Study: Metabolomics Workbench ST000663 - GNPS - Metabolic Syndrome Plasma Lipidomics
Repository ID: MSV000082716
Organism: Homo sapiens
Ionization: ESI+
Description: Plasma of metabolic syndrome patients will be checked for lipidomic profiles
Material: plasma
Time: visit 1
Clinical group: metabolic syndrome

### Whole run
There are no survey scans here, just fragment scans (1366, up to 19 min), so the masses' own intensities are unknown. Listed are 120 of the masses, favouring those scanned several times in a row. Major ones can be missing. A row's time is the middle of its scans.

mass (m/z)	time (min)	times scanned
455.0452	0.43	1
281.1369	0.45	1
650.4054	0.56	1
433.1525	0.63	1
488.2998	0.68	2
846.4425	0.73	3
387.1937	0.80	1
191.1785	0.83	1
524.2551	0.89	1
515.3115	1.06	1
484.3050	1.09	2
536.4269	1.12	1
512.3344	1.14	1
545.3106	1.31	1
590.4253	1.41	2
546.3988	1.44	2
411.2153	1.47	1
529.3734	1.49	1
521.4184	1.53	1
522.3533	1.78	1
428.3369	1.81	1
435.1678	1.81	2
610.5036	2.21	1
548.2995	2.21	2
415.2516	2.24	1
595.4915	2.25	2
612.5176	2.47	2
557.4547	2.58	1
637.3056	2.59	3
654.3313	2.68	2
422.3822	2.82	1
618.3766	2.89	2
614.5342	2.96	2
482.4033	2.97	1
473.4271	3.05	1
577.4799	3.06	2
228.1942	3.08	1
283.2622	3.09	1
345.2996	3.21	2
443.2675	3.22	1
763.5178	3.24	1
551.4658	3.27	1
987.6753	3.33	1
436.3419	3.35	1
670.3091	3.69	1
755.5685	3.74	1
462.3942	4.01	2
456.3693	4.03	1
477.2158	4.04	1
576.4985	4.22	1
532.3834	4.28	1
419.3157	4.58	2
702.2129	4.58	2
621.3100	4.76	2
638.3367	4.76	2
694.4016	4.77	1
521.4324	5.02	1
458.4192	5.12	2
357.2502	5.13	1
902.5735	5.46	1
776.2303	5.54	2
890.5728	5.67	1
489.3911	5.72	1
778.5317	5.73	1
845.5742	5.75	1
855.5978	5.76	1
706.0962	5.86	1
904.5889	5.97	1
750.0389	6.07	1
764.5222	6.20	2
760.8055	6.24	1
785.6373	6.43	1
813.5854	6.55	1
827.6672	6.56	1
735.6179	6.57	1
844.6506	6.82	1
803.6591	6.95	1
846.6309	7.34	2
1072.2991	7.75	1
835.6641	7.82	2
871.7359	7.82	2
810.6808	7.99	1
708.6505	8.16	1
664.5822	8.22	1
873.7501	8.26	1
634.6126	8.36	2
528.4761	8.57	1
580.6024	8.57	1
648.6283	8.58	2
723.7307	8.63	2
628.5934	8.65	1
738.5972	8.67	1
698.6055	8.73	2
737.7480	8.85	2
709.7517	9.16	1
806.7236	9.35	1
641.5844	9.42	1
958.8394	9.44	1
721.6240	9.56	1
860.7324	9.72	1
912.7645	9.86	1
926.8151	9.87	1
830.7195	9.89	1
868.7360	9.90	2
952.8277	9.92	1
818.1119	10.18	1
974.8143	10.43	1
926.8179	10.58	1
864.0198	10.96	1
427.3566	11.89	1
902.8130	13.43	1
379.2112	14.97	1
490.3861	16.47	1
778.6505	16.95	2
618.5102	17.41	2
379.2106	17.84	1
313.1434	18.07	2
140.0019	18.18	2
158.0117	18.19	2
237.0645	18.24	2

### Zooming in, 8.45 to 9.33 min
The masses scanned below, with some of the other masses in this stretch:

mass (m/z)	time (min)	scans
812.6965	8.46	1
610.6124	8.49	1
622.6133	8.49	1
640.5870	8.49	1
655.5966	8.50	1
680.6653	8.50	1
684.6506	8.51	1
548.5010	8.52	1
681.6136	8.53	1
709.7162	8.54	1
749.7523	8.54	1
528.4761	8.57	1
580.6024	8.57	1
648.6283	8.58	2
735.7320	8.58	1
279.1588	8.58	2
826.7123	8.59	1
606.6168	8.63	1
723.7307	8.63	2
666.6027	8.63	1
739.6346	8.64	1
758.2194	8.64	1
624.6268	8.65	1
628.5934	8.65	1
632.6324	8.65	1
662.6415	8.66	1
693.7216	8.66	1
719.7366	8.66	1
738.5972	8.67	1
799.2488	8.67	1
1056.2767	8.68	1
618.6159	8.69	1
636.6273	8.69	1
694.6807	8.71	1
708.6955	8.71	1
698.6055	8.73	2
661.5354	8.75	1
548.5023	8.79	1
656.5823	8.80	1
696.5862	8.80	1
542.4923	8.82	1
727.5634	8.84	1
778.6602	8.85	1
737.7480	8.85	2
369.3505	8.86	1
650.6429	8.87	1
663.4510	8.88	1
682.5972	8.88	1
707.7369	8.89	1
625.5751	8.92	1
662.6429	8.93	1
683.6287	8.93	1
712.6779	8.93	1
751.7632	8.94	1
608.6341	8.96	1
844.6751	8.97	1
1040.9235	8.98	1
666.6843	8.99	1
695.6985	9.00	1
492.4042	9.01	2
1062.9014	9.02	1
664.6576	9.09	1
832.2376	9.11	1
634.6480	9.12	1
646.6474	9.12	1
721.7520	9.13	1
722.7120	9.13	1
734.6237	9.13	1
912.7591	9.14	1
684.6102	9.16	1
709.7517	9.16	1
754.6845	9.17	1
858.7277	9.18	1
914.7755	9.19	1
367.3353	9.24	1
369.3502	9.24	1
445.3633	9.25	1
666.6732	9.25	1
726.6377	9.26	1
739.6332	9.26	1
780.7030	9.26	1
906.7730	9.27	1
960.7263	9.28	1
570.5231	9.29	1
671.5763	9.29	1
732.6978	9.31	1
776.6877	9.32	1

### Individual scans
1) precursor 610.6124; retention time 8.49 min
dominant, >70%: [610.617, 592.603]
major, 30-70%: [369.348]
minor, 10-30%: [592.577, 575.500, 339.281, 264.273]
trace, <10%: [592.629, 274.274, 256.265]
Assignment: C39H80NO3+; most likely C39H79NO3 as [M+H]+. No structure assigned. Estimated probability 0.87. Likely class: Sphingolipids. A better scan would help confirm this.
Peak formulas, by exact mass: 256.265 C16H34NO+; 274.274 C16H36NO2+; 592.603 C39H78NO2+ (loss of H2O); 610.617 C39H80NO3+ precursor

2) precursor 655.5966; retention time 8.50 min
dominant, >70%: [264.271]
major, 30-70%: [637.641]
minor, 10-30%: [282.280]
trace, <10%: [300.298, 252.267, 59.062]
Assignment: Ion formula probably C42H80NaO3+. Another ion of the same compound would help confirm this.

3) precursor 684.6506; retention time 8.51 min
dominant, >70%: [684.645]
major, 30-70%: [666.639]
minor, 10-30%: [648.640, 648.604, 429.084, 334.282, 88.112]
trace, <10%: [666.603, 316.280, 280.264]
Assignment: Ion formula C42H86NO5+; adduct and structure open. A better scan would help confirm this.

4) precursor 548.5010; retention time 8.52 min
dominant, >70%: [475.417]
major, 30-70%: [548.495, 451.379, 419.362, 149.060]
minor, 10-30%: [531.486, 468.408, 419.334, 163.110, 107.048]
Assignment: Ion formula C35H66NO3+; adduct and structure open. A better scan would help confirm this.

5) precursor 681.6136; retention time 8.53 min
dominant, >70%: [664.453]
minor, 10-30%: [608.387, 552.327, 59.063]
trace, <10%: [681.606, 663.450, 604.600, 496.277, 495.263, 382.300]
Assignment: Ion formula C41H81N2O5+; adduct and structure open. Another ion of the same compound would help confirm this. Much of the strong signal is not assigned to this ion.

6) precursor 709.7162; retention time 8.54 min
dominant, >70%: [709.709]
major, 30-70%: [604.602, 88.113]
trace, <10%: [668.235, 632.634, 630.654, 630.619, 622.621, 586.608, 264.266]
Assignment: Low-mass fragments fit 88.113 C5H14N+. Tentative formulas, best first: C45H93N2O3+, score 0.18. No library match.

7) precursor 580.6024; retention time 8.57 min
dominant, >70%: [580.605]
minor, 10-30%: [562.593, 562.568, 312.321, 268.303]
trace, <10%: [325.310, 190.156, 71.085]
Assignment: C38H78NO2+; most likely C38H77NO2 as [M+H]+. No structure assigned. Estimated probability 0.84.
Peak formulas, by exact mass: 71.085 C5H11+; 325.310 C21H41O2+; 562.593 C38H76NO+ (loss of H2O); 580.605 C38H78NO2+ precursor
Chance of each structure for C38H77NO2 [M+H]+: N-(1-hydroxyoctadecan-2-yl)icosanamide, CCCCCCCCCCCCCCCCCCCC(=O)NC(CO)CCCCCCCCCCCCCCCC 0.21; N-[(2S,3R)-3-hydroxyoctadecan-2-yl]icosanamide, CCCCCCCCCCCCCCCCCCCC(=O)NC(C)C(O)CCCCCCCCCCCCCCC 0.07; not listed 0.72

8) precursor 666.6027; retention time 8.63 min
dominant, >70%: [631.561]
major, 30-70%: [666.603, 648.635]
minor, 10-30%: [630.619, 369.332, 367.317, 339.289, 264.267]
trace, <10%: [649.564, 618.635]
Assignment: Ion formula C41H80NO5+; adduct and structure open. A better scan would help confirm this.

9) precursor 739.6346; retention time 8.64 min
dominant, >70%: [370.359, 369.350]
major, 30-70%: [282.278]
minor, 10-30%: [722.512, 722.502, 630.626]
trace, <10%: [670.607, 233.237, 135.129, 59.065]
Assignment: Ion formula probably C47H83N2O4+. Another ion of the same compound would help confirm this. Estimated probability 0.72.
Peak formulas, by exact mass: 282.278 C18H36NO+; 370.359 C27H46+•

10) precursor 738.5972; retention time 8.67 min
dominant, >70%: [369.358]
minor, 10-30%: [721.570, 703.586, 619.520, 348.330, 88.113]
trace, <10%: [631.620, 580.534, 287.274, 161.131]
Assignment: Neutral losses: NH3 to 721.570. Low-mass fragments fit 88.113 C5H14N+. No confident formula. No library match.

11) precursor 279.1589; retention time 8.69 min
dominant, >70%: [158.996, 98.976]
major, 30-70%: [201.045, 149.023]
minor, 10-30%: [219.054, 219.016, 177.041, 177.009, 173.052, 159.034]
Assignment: Likely calcium adduct ion: CaC10H27N2O4+. Estimated probability 0.73.

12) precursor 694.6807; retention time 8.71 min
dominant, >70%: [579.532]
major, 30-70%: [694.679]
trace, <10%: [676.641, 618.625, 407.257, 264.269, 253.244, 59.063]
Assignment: Likely inorganic or metal-containing ion. Estimated probability 0.80.

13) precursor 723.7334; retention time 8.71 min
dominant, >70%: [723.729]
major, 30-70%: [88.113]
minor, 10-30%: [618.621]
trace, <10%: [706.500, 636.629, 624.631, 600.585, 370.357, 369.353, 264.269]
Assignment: A weak lead: Cer 46:1;O2, C46H91NO3, [M+NH4]+. Estimated probability 0.62.
Peak formulas, by exact mass: 88.113 C5H14N+; 264.269 C18H34N+; 369.353 C27H45+; 624.631 C40H82NO3+ (loss of C6H13N); 636.629 C41H82NO3+ (loss of C5H13N); 723.729 C46H95N2O3+ precursor

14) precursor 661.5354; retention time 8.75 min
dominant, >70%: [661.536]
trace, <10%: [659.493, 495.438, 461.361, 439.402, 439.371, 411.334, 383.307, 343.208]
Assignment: Ion formula probably C39H74NaO6+. A better scan would help confirm this.

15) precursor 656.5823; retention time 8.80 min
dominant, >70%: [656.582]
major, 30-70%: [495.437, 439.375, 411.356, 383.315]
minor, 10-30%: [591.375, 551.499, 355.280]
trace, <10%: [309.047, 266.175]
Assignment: Lipid: TG 36:0 (C39H74O6, [M+NH4]+). Sum composition; the individual chains are not resolved.
Peak formulas, by exact mass: 266.175 C15H24NO3+; 383.315 C23H43O4+; 656.582 C39H78NO6+ precursor

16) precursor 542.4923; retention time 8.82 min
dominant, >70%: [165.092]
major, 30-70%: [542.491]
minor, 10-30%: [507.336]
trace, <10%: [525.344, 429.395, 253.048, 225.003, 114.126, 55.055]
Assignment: Ion formula probably C36H64NO2+. A better scan would help confirm this.

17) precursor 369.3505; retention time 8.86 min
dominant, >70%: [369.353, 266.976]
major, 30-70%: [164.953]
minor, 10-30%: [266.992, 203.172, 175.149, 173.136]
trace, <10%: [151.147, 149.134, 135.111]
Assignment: Ion formula probably C27H45+. A better scan would help confirm this. Much of the strong signal is not assigned to this ion.

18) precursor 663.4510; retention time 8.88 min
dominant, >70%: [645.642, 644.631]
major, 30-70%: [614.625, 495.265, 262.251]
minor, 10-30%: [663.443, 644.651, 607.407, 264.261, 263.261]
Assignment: Ion formula probably C42H64O4P+. Another ion of the same compound would help confirm this. Much of the strong signal is not assigned to this ion.

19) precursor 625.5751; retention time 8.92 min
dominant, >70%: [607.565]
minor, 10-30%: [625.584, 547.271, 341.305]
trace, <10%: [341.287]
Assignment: Ion formula probably C39H77O5+.
Peak formulas, by exact mass: 341.305 C21H41O3+; 607.565 C39H75O4+ (loss of H2O); 625.584 C39H77O5+ precursor

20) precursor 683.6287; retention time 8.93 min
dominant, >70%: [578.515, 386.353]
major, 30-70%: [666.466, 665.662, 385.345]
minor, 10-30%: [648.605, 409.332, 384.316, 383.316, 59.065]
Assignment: Ion formula probably C41H83N2O5+. Another ion of the same compound would help confirm this.

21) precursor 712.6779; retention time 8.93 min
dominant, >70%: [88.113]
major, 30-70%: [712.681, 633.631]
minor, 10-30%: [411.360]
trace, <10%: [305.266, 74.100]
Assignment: C44H90NO5+; most likely C44H89NO5 as [M+H]+. No structure assigned. Estimated probability 0.87. Likely class: Sphingolipids. A better scan would help confirm this.
Peak formulas, by exact mass: 88.113 C5H14N+; 712.681 C44H90NO5+ precursor

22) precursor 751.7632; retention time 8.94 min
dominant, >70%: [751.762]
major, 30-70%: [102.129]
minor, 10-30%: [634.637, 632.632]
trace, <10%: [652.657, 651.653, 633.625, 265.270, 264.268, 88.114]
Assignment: Low-mass fragments fit 102.129 C6H16N+. Tentative formulas, best first: C48H99N2O3+, score 0.25. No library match.

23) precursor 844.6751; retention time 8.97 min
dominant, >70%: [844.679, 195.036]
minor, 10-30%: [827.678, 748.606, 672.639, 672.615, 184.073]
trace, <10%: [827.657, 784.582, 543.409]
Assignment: Ion formula probably C48H95NO8P+. Estimated probability 0.56.
Peak formulas, by exact mass: 184.073 C5H15NO4P+; 672.639 C41H87NO3P+ (loss of C7H8O5); 827.657 C48H92O8P+ (loss of NH3); 844.679 C48H95NO8P+ precursor

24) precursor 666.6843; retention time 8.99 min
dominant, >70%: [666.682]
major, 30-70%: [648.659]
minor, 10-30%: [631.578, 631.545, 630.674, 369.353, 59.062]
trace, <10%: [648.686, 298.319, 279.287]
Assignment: Likely inorganic or metal-containing ion. A better scan would help confirm this. Estimated probability 0.78.

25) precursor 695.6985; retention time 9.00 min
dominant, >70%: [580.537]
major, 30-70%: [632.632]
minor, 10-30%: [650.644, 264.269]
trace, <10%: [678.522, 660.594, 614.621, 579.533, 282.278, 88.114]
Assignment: Ion formula probably C44H91N2O3+. Estimated probability 0.69.
Peak formulas, by exact mass: 264.269 C18H34N+; 614.621 C42H80NO+; 632.632 C42H82NO2+; 650.644 C42H84NO3+ (loss of C2H7N)

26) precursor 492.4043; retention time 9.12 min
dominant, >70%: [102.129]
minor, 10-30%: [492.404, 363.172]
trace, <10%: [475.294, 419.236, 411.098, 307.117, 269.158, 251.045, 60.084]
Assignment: Ion formula probably C30H54NO4+. A better scan would help confirm this.

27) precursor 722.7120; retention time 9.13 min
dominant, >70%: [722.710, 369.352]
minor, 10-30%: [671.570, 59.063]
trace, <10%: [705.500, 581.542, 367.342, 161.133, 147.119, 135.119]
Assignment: Tentative formulas, best first: C50H92NO+, score 0.15. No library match.

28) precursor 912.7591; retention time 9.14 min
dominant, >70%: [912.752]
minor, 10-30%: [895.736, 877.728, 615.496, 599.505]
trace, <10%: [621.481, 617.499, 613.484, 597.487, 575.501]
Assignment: Neutral losses: NH3 to 895.736, H2O + NH3 to 877.728. No confident formula. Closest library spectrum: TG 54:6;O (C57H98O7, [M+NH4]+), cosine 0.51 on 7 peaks; too weak to name it. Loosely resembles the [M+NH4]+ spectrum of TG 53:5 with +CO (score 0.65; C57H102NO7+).

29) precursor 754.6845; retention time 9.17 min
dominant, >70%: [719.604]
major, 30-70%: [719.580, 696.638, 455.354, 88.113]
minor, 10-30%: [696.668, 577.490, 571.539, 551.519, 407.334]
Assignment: Ion formula probably C46H92NO6+. A better scan would help confirm this.

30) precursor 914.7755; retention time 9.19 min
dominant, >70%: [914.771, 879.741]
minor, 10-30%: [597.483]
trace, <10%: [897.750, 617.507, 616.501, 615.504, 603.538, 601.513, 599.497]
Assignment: Neutral losses: H2O + NH3 to 879.741. No confident formula. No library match.

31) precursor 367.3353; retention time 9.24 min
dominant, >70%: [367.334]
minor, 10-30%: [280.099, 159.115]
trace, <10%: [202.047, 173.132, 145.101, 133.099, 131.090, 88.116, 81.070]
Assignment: Ion formula C27H43+; adduct and structure open. A better scan would help confirm this.

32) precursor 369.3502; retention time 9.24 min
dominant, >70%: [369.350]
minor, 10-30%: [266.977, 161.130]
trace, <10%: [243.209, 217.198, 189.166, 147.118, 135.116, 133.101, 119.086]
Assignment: Ion formula C27H45+; adduct and structure open.

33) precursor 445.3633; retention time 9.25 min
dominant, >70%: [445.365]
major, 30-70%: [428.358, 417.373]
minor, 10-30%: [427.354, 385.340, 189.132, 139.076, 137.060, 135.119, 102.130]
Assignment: Ion formula probably C29H49O3+. A better scan would help confirm this.

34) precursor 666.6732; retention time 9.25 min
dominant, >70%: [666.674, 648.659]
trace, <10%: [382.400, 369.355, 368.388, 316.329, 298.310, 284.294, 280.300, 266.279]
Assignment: Ion formula C43H88NO3+; adduct and structure open. A better scan would help confirm this.

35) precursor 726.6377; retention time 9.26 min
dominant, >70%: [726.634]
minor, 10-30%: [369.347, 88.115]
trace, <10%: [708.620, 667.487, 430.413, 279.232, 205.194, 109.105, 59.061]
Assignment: Ion formula probably C47H84NO4+.

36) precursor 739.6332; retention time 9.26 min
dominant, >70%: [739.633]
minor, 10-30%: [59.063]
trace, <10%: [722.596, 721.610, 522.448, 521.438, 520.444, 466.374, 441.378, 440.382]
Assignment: Ion formula probably C47H83N2O4+. Another ion of the same compound would help confirm this.

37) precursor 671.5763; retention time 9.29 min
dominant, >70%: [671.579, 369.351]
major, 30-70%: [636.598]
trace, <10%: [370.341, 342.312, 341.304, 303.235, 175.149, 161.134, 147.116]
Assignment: A weak lead: CE 20:5, C47H74O2, [M+H]+. A better scan would help confirm this. Estimated probability 0.66.
Peak formulas, by exact mass: 147.116 C11H15+; 161.134 C12H17+; 175.149 C13H19+; 369.351 C27H45+; 671.579 C47H75O2+ precursor

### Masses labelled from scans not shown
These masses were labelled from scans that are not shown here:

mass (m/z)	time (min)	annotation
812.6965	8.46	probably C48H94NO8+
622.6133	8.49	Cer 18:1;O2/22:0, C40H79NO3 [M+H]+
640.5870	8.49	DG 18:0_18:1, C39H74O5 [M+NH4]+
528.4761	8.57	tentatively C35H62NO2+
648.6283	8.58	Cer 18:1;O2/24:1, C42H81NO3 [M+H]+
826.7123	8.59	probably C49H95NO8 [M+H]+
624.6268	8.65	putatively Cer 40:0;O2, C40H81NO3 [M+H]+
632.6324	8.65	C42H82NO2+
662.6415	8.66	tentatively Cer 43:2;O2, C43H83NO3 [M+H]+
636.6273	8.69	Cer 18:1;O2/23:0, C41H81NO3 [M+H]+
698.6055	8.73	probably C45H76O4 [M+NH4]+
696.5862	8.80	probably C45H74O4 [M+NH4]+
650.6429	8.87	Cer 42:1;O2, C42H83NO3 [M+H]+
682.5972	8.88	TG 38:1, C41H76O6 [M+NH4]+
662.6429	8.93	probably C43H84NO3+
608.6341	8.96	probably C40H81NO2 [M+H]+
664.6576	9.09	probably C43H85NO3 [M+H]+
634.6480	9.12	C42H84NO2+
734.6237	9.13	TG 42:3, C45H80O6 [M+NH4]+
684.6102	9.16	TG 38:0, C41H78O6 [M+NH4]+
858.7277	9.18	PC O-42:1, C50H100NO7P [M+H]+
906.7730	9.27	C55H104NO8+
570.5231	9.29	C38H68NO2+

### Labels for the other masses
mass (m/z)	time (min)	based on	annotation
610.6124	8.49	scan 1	probably C39H79NO3 [M+H]+
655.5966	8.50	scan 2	tentatively C42H80NaO3+
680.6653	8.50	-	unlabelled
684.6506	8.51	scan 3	probably C42H86NO5+
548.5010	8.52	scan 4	probably C35H66NO3+
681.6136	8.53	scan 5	probably C41H81N2O5+ (the spectrum may be mixed)
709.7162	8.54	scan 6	unlabelled
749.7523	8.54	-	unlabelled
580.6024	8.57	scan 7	probably C38H77NO2 [M+H]+
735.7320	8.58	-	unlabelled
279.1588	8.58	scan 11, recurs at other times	probably a calcium adduct ion (perhaps background, or a peak's tail)
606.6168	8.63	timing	probably [M+H-H2O]+ of the molecule that gives 624.6268 (putatively Cer 40:0;O2)
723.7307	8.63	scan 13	tentatively Cer 46:1;O2, C46H91NO3 [M+NH4]+
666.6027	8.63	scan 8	probably C41H80NO5+
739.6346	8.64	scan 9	tentatively C47H83N2O4+
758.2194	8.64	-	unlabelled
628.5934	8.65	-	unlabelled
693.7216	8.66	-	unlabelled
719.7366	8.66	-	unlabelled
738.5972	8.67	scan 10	unlabelled
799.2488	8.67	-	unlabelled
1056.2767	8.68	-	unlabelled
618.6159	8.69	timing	probably [M+H-H2O]+ of the molecule that gives 636.6273 (Cer 18:1;O2/23:0)
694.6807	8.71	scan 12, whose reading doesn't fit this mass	unlabelled
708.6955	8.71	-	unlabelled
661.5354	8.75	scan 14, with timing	probably [M+Na]+ of the molecule that gives 656.5823 (TG 36:0)
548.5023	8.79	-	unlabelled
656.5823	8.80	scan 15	TG 36:0, C39H74O6 [M+NH4]+
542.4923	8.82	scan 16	tentatively C36H64NO2+
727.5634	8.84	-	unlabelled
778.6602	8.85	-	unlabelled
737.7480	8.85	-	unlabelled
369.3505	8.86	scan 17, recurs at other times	tentatively C27H45+ (the spectrum may be mixed) (perhaps background, or a peak's tail)
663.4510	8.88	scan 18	tentatively C42H64O4P+ (the spectrum may be mixed)
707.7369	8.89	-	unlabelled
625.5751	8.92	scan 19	tentatively C39H77O5+
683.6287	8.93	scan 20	tentatively C41H83N2O5+
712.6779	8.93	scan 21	probably C44H89NO5 [M+H]+
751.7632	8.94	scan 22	unlabelled
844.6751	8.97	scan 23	tentatively C48H95NO8P+
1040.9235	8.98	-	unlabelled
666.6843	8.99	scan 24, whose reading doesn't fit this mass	unlabelled
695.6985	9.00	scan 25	tentatively C44H91N2O3+
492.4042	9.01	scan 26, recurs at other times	tentatively C30H54NO4+ (perhaps background, or a peak's tail)
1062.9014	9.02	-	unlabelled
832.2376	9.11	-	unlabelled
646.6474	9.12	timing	probably [M+H-H2O]+ of the molecule that gives 664.6576 (C43H85NO3)
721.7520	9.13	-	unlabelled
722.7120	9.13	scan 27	unlabelled
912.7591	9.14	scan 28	unlabelled
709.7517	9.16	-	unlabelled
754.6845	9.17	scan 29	tentatively C46H92NO6+
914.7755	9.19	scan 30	unlabelled
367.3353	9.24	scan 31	probably C27H43+
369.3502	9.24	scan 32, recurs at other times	probably C27H45+ (perhaps background, or a peak's tail)
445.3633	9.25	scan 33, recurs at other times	tentatively C29H49O3+ (perhaps background, or a peak's tail)
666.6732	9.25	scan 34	probably C43H88NO3+
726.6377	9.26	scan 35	tentatively C47H84NO4+
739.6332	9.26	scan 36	tentatively C47H83N2O4+
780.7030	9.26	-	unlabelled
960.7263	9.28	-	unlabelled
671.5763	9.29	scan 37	tentatively CE 20:5, C47H74O2 [M+H]+
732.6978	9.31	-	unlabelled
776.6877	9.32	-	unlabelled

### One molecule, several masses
- At 8.65 min, 2 masses probably come from one molecule, putatively Cer 40:0;O2 (C40H81NO3): 624.6268 [M+H]+ and 606.6168 [M+H-H2O]+.
- At 8.69 min, 2 masses probably come from one molecule, Cer 18:1;O2/23:0 (C41H81NO3): 636.6273 [M+H]+ and 618.6159 [M+H-H2O]+.
- At 8.80 min, 2 masses probably come from one molecule, TG 36:0 (C39H74O6): 656.5823 [M+NH4]+ and 661.5354 [M+Na]+.
- At 9.09 min, 2 masses probably come from one molecule, C43H85NO3: 664.6576 [M+H]+ and 646.6474 [M+H-H2O]+.